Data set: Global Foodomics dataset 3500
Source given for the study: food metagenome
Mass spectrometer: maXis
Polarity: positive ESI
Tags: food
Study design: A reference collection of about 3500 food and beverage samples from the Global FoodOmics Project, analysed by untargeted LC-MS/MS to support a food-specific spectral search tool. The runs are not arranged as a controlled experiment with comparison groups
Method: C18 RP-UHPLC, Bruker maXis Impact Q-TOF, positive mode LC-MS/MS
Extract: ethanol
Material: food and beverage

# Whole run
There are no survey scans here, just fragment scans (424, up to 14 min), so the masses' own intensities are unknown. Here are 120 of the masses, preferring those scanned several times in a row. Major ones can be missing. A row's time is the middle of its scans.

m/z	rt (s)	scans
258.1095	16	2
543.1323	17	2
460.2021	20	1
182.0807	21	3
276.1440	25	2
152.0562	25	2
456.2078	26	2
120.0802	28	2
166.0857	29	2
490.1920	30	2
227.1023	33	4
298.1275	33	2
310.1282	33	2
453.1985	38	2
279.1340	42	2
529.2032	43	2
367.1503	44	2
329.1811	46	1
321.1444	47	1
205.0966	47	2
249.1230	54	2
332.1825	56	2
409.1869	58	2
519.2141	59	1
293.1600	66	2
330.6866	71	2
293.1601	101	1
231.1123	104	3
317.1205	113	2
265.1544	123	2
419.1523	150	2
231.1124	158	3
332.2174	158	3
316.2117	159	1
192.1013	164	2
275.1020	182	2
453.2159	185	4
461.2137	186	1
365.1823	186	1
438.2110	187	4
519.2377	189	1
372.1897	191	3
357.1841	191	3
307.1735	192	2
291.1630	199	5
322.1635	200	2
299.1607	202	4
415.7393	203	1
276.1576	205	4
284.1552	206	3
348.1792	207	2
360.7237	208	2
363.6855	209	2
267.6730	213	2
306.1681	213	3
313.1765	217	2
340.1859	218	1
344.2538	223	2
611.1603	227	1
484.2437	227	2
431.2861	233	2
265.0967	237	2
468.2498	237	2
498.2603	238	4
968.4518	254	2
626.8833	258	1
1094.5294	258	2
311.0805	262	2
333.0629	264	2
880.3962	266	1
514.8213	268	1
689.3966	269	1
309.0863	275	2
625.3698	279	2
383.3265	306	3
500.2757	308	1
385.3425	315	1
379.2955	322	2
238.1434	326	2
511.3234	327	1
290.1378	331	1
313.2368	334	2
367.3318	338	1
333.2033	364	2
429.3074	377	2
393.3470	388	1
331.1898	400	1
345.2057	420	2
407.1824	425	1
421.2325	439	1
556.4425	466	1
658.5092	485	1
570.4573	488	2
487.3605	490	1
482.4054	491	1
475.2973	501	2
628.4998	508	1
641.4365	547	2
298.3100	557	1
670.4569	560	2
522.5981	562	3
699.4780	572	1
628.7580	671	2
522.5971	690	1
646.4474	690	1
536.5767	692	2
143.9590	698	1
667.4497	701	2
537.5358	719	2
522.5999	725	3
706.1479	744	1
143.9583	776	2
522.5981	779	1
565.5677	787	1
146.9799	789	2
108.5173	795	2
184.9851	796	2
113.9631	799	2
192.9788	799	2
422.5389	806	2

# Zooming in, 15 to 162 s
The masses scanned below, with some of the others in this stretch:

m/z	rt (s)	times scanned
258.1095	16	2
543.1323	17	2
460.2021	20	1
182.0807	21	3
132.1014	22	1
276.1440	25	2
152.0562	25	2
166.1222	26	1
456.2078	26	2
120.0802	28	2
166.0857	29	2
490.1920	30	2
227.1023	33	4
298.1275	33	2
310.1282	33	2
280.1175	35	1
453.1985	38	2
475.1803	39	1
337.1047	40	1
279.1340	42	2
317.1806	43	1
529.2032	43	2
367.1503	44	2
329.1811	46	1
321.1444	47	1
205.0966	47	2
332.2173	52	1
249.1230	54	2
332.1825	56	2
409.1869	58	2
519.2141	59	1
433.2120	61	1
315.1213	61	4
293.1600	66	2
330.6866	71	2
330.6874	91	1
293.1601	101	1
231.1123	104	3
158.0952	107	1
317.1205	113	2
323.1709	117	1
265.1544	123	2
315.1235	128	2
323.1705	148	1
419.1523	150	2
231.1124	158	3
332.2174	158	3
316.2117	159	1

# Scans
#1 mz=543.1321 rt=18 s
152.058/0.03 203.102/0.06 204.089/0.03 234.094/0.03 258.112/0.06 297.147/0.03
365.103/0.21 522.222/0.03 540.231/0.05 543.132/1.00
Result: Ion formula C21H28NaO15+; adduct and structure open. This scan alone may not settle the call.

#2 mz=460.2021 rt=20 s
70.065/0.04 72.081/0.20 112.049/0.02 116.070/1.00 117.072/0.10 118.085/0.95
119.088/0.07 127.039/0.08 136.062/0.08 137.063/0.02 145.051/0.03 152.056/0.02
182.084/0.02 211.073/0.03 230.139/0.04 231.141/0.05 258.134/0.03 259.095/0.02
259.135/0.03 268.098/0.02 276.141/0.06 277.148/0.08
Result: By mass alone: 127.039 C6H7O3+, 118.085 C5H12NO2+, 116.070 C5H10NO2+, 72.081 C4H10N+.

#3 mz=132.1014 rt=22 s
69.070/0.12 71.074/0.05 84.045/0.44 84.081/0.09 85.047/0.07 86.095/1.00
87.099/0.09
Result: [M+H]+ of C6H13NO2; a weak lead is Leucine, CC(C)CC(N)C(=O)O or something close to it. Class: Carboxylic acids and derivatives.
Peak formulas, by exact mass:
69.070 = C5H9+ (loss of CH5NO2)
84.045 = C4H6NO+
84.081 = C5H10N+ (loss of CH4O2)
86.095 = C5H12N+ (loss of CH2O2)

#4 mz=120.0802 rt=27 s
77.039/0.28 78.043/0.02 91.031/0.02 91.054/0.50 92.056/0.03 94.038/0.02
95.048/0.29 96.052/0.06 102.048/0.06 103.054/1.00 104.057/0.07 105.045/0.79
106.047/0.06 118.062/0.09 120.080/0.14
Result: Ion formula C8H10N+; adduct and structure open. This scan alone may not settle the call.
Peak formulas, by exact mass:
77.039 = C6H5+ (loss of C2H5N)
91.054 = C7H7+ (loss of CH3N)
103.054 = C8H7+ (loss of NH3)
120.080 = C8H10N+ (precursor)

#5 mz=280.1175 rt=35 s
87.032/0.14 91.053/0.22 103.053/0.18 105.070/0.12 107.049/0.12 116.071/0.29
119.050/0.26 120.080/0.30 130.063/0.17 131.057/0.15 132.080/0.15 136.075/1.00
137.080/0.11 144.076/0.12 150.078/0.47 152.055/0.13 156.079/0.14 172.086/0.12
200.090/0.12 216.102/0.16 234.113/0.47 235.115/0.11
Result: Likely formula C14H17NO5 ([M+H]+, ion C14H18NO5+). Class: Carboxylic acids and derivatives.
Peak formulas, by exact mass:
91.053 = C7H7+
103.053 = C8H7+
105.070 = C8H9+
107.049 = C7H7O+
116.071 = C5H10NO2+
120.080 = C8H10N+
132.080 = C9H10N+
136.075 = C8H10NO+
152.055 = C4H10NO5+
216.102 = C13H14NO2+ (loss of CH2O2 + H2O)
234.113 = C13H16NO3+ (loss of CH2O2)

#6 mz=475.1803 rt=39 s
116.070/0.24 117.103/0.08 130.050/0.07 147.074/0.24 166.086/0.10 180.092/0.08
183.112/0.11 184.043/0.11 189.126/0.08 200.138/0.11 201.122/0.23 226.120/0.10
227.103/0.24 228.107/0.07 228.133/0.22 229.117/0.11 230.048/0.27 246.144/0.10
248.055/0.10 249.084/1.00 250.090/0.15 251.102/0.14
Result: Tentative composition C20H28N4NaO8+. This scan alone may not settle the call.
Peak formulas, by exact mass:
116.070 = C5H10NO2+
117.103 = C5H13N2O+
130.050 = C5H8NO3+
166.086 = C9H12NO2+
183.112 = C9H15N2O2+
189.126 = C13H17O+
200.138 = C9H18N3O2+
201.122 = C9H17N2O3+
226.120 = C13H17NNaO+
227.103 = C13H16NaO2+
228.133 = C10H18N3O3+
229.117 = C10H17N2O4+
248.055 = C12H10NO5+
249.084 = C10H14N2NaO4+

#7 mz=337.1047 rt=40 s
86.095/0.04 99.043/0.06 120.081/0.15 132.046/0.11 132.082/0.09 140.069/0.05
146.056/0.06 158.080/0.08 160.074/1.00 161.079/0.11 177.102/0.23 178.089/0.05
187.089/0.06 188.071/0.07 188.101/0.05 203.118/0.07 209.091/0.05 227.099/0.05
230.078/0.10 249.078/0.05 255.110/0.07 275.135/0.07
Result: [M+H]+ of C12H20N2O7S; a weak lead is Glutamyl-S-(C4H7O2)-Cysteine, CC(CSCC(NC(=O)CCC(N)C(=O)O)C(=O)O)C(=O)O or something close to it. This scan alone may not settle the call.
Chance of each structure for C12H20N2O7S [M+H]+:
Glutamyl-S-(C4H7O2)-Cysteine, CC(CSCC(NC(=O)CCC(N)C(=O)O)C(=O)O)C(=O)O: 15%
something else: 85%
Peak formulas, by exact mass:
99.043 = C5H7O2+
158.080 = C7H12NO3+
160.074 = C10H10NO+
177.102 = C10H13N2O+
178.089 = C7H16NO2S+
187.089 = C8H15N2OS+
188.071 = C11H10NO2+
209.091 = C10H13N2O3+
249.078 = C10H17O5S+ (loss of C2H4N2O2)

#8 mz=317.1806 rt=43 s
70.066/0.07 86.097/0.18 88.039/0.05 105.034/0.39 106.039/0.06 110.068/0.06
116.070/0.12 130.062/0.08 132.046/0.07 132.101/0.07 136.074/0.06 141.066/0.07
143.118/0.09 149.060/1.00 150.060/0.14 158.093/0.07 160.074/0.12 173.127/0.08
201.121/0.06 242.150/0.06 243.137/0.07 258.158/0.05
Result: Likely formula C13H24N4O5 ([M+H]+, ion C13H25N4O5+). This scan alone may not settle the call.
Peak formulas, by exact mass:
86.097 = C5H12N+
88.039 = C3H6NO2+
105.034 = C7H5O+
116.070 = C5H10NO2+
132.101 = C6H14NO2+
136.074 = C8H10NO+
141.066 = C6H9N2O2+
143.118 = C7H15N2O+
149.060 = C9H9O2+
160.074 = C8H8N4+•
173.127 = C8H17N2O2+

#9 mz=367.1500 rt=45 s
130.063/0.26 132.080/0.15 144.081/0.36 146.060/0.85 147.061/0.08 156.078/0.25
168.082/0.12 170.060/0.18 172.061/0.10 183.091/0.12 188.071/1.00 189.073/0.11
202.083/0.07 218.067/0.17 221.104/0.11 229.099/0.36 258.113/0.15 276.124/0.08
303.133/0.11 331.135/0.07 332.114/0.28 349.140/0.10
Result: [M+H]+ of C17H22N2O7, probably 1-beta-D-Glucopyranosyl-L-tryptophan, NC(Cc1cn(C2OC(CO)C(O)C(O)C2O)c2ccccc12)C(=O)O. Class: Nucleoside and nucleotide analogues.
Chance of each structure for C17H22N2O7 [M+H]+:
1-beta-D-Glucopyranosyl-L-tryptophan, NC(Cc1cn(C2OC(CO)C(O)C(O)C2O)c2ccccc12)C(=O)O: 70%
Tryptophan 2-C-mannoside, NC(Cc1c(C2OC(CO)C(O)C(O)C2O)[nH]c2ccccc12)C(=O)O: 9%
something else: 21%
Peak formulas, by exact mass:
132.080 = C9H10N+
146.060 = C9H8NO+
170.060 = C11H8NO+
172.061 = C7H10NO4+
183.091 = C12H11N2+
188.071 = C11H10NO2+
218.067 = C11H10N2O3+•
221.104 = C12H15NO3+•
276.124 = C15H18NO4+ (loss of C2H5NO3)
303.133 = C16H19N2O4+ (loss of CH2O2 + H2O)
349.140 = C17H21N2O6+ (loss of H2O)

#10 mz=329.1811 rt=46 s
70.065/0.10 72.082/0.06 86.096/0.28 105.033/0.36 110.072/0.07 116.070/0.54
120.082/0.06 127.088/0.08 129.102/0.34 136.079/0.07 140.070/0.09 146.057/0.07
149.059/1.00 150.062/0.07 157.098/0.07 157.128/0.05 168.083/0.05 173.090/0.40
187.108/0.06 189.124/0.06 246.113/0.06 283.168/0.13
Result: Likely formula C14H24N4O5 ([M+H]+, ion C14H25N4O5+). This scan alone may not settle the call.
Chance of each structure for C14H24N4O5 [M+H]+:
CC(C)C(NC(=O)CN)C(=O)NCC(=O)N1CCCC1C(=O)O (in silico): 9%
CC(C)C(N)C(=O)NCC(=O)NCC(=O)N1CCCC1C(=O)O (in silico): 4%
something else: 87%
Peak formulas, by exact mass:
70.065 = C4H8N+
86.096 = C5H12N+
105.033 = C7H5O+
110.072 = C5H8N3+
116.070 = C5H10NO2+
129.102 = C6H13N2O+
140.070 = C7H10NO2+
149.059 = C9H9O2+
173.090 = C7H13N2O3+

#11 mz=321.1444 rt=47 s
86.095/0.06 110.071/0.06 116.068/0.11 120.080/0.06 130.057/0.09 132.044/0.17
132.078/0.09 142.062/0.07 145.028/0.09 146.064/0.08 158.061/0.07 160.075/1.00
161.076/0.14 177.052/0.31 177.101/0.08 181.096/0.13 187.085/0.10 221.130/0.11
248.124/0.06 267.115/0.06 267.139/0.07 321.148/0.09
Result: Tentative composition C16H21N2O5+. Class: Indoles and derivatives.
Peak formulas, by exact mass:
86.095 = C5H12N+
120.080 = C8H10N+
132.044 = C8H6NO+
145.028 = C9H5O2+
160.075 = C10H10NO+
177.101 = C10H13N2O+
181.096 = C9H13N2O2+
187.085 = C11H11N2O+

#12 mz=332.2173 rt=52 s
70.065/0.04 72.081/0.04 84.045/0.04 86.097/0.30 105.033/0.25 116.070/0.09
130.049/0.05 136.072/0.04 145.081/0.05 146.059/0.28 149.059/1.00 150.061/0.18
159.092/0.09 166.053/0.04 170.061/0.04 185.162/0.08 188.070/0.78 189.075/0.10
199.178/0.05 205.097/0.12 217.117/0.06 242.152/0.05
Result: Likely formula C15H29N3O5 ([M+H]+, ion C15H30N3O5+). This scan alone may not settle the call.
Peak formulas, by exact mass:
70.065 = C4H8N+
86.097 = C5H12N+
105.033 = C7H5O+
116.070 = C5H10NO2+
130.049 = C5H8NO3+
136.072 = C3H10N3O3+
146.059 = C9H8NO+
149.059 = C9H9O2+
159.092 = C10H11N2+
217.117 = C9H17N2O4+

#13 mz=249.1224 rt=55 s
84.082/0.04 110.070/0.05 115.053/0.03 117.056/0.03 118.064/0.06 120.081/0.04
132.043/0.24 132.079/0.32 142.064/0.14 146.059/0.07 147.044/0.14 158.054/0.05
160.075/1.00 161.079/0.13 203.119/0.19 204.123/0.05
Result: Likely formula C13H16N2O3 ([M+H]+, ion C13H17N2O3+). Class: Indoles and derivatives.
Chance of each structure for C13H16N2O3 [M+H]+:
CC(NCCc1c[nH]c2ccc(O)cc12)C(=O)O: 13%
CC(O)C(=O)NCCc1c[nH]c2ccc(O)cc12 (in silico): 7%
something else: 80%
Peak formulas, by exact mass:
118.064 = C8H8N+
132.043 = C8H6NO+
142.064 = C10H8N+
146.059 = C9H8NO+
147.044 = C9H7O2+
160.075 = C10H10NO+ (loss of C3H7NO2)

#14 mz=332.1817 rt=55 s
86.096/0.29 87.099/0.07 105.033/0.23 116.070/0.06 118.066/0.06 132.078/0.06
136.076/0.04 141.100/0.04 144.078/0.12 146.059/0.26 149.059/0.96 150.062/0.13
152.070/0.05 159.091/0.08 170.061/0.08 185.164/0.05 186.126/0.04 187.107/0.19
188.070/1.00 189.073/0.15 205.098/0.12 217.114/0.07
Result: Likely formula C14H25N3O6 ([M+H]+, ion C14H26N3O6+). This scan alone may not settle the call.
Peak formulas, by exact mass:
86.096 = C5H12N+
105.033 = C7H5O+
116.070 = C5H10NO2+
146.059 = C9H8NO+
149.059 = C9H9O2+
152.070 = C8H10NO2+
159.091 = C10H11N2+
185.164 = C10H21N2O+
186.126 = C13H16N+
187.107 = C8H15N2O3+
188.070 = C11H10NO2+

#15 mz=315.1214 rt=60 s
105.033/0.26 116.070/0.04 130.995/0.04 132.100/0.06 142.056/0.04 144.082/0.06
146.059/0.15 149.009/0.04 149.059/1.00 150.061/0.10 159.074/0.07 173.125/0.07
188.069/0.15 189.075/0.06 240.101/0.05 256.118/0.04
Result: [M+H]+ of C18H18O5, probably Diethylene glycol dibenzoate, O=C(OCCOCCOC(=O)c1ccccc1)c1ccccc1. This scan alone may not settle the call.
Chance of each structure for C18H18O5 [M+H]+:
Diethylene glycol dibenzoate, O=C(OCCOCCOC(=O)c1ccccc1)c1ccccc1: 77%
something else: 23%
Peak formulas, by exact mass:
105.033 = C7H5O+ benzoyl
149.059 = C9H9O2+ (piece *CCOC(=O)c1ccccc1)

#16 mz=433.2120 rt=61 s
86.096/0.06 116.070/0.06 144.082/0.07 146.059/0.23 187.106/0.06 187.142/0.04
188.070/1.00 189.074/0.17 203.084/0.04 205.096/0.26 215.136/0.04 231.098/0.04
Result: By mass alone: 116.070 C5H10NO2+, 86.096 C5H12N+.

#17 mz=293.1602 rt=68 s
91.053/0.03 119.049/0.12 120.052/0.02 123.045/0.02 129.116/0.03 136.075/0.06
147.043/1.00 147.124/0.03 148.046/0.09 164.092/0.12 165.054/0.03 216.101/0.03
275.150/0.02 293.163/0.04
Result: [M+H]+ of C14H20N4O3; best candidate, uncertain: N=C(N)NCC(O)CCNC(=O)C=Cc1ccc(O)cc1.
Chance of each structure for C14H20N4O3 [M+H]+:
N=C(N)NCC(O)CCNC(=O)C=Cc1ccc(O)cc1: 54%
NC(N)=NCCC(O)CNC(=O)C=Cc1ccc(O)cc1: 3%
something else: 43%
Peak formulas, by exact mass:
119.049 = C8H7O+
136.075 = C8H10NO+
147.043 = C9H7O2+
293.163 = C14H21N4O3+ (precursor)

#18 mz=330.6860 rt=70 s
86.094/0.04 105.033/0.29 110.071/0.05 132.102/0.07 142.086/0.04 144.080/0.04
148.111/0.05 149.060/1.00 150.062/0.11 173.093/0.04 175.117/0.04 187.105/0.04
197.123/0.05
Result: Not annotated.

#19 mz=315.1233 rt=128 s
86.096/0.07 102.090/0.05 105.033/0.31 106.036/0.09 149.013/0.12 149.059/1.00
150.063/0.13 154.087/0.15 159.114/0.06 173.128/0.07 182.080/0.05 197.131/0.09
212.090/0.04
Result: [M+H]+ of C18H18O5, probably Diethylene glycol dibenzoate, O=C(OCCOCCOC(=O)c1ccccc1)c1ccccc1. This scan alone may not settle the call.
Chance of each structure for C18H18O5 [M+H]+:
Diethylene glycol dibenzoate, O=C(OCCOCCOC(=O)c1ccccc1)c1ccccc1: 77%
something else: 23%
Peak formulas, by exact mass:
105.033 = C7H5O+ benzoyl
149.059 = C9H9O2+ (piece *CCOC(=O)c1ccccc1)
197.131 = C15H17+

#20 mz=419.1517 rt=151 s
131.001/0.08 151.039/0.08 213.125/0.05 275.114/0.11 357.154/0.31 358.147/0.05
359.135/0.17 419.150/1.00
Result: Ion formula C16H28NaO11+; adduct and structure open. This scan alone may not settle the call.

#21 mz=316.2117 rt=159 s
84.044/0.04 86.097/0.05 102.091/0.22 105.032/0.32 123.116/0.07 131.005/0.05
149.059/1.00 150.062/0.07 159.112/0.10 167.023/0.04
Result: Likely formula C16H29NO5 ([M+H]+, ion C16H30NO5+). Class: Fatty Acyls. This scan alone may not settle the call.
Chance of each structure for C16H29NO5 [M+H]+:
COC(=O)CCC(=O)OCCN1C(C)(C)CC(O)CC1(C)C: 9%
CC1(C)CC(OC(=O)CCCC(=O)O)CC(C)(C)N1CCO (in silico): 3%
COC(=O)CCC(=O)OC1CC(C)(C)N(CCO)C(C)(C)C1 (in silico): 3%
something else: 85%
Peak formulas, by exact mass:
86.097 = C5H12N+
102.091 = C5H12NO+
105.032 = C7H5O+
123.116 = C9H15+
149.059 = C9H9O2+

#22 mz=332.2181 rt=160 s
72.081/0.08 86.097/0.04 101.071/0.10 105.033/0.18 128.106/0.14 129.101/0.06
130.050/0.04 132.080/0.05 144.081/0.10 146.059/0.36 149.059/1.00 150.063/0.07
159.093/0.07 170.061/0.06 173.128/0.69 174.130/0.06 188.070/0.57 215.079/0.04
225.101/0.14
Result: Likely formula C15H29N3O5 ([M+H]+, ion C15H30N3O5+). This scan alone may not settle the call.
Chance of each structure for C15H29N3O5 [M+H]+:
Thr-Val-Ile, CCC(C)C(NC(=O)C(NC(=O)C(N)C(C)O)C(C)C)C(=O)O: 7%
Thr-Val-Leu, CC(C)CC(NC(=O)C(NC(=O)C(N)C(C)O)C(C)C)C(=O)O: 3%
something else: 90%
Peak formulas, by exact mass:
72.081 = C4H10N+
101.071 = C4H9N2O+
105.033 = C7H5O+
128.106 = C7H14NO+
129.101 = C6H13N2O+
130.050 = C5H8NO3+
132.080 = C9H10N+
146.059 = C9H8NO+
149.059 = C9H9O2+
173.128 = C8H17N2O2+

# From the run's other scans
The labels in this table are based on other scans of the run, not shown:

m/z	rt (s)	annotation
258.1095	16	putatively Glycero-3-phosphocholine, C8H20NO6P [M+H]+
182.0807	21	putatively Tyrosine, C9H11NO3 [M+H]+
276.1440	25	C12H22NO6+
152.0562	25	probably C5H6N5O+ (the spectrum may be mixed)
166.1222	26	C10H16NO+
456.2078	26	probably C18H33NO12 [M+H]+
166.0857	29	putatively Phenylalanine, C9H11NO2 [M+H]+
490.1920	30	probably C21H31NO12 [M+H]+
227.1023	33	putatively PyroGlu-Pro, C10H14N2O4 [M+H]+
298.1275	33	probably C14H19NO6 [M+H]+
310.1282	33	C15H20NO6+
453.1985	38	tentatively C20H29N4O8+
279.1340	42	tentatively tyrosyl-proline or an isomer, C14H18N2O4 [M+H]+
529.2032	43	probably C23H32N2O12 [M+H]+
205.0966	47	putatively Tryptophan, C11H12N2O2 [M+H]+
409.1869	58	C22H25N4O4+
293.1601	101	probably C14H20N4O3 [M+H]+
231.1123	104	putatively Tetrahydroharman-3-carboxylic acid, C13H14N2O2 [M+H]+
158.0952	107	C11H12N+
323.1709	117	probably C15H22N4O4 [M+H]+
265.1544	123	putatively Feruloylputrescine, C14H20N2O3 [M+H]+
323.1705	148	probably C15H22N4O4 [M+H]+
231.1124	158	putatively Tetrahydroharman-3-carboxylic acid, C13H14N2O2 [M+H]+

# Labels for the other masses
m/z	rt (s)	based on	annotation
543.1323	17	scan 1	probably C21H28NaO15+
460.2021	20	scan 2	unknown
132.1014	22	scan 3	tentatively Leucine or an isomer, C6H13NO2 [M+H]+
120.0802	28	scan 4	probably C8H10N+
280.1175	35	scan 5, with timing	probably [M+H-H2O]+ of the molecule that gives 298.1275 (C14H19NO6)
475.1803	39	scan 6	tentatively C20H28N4NaO8+
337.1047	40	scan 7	tentatively Glutamyl-S-(C4H7O2)-Cysteine or an isomer, C12H20N2O7S [M+H]+
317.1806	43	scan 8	probably C13H24N4O5 [M+H]+
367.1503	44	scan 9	likely 1-beta-D-Glucopyranosyl-L-tryptophan, C17H22N2O7 [M+H]+
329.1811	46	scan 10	probably C14H24N4O5 [M+H]+
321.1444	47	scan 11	tentatively C16H21N2O5+
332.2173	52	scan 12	probably C15H29N3O5 [M+H]+
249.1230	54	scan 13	probably C13H16N2O3 [M+H]+
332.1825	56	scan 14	probably C14H25N3O6 [M+H]+
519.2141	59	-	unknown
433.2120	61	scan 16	unknown
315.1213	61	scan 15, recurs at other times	likely Diethylene glycol dibenzoate, C18H18O5 [M+H]+, usually a lab contaminant (perhaps background, or a peak's tail)
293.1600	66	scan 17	tentatively N=C(N)NCC(O)CCNC(=O)C=Cc1ccc(O)cc1, C14H20N4O3 [M+H]+
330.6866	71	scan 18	unknown
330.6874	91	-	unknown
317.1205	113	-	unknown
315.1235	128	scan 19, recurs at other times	likely Diethylene glycol dibenzoate, C18H18O5 [M+H]+, usually a lab contaminant (perhaps background, or a peak's tail)
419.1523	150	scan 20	probably C16H28NaO11+
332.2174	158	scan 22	probably C15H29N3O5 [M+H]+
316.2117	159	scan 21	probably C16H29NO5 [M+H]+

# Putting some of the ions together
- At 33 s, 2 masses probably come from one molecule, C14H19NO6: 298.1275 [M+H]+ and 280.1175 [M+H-H2O]+.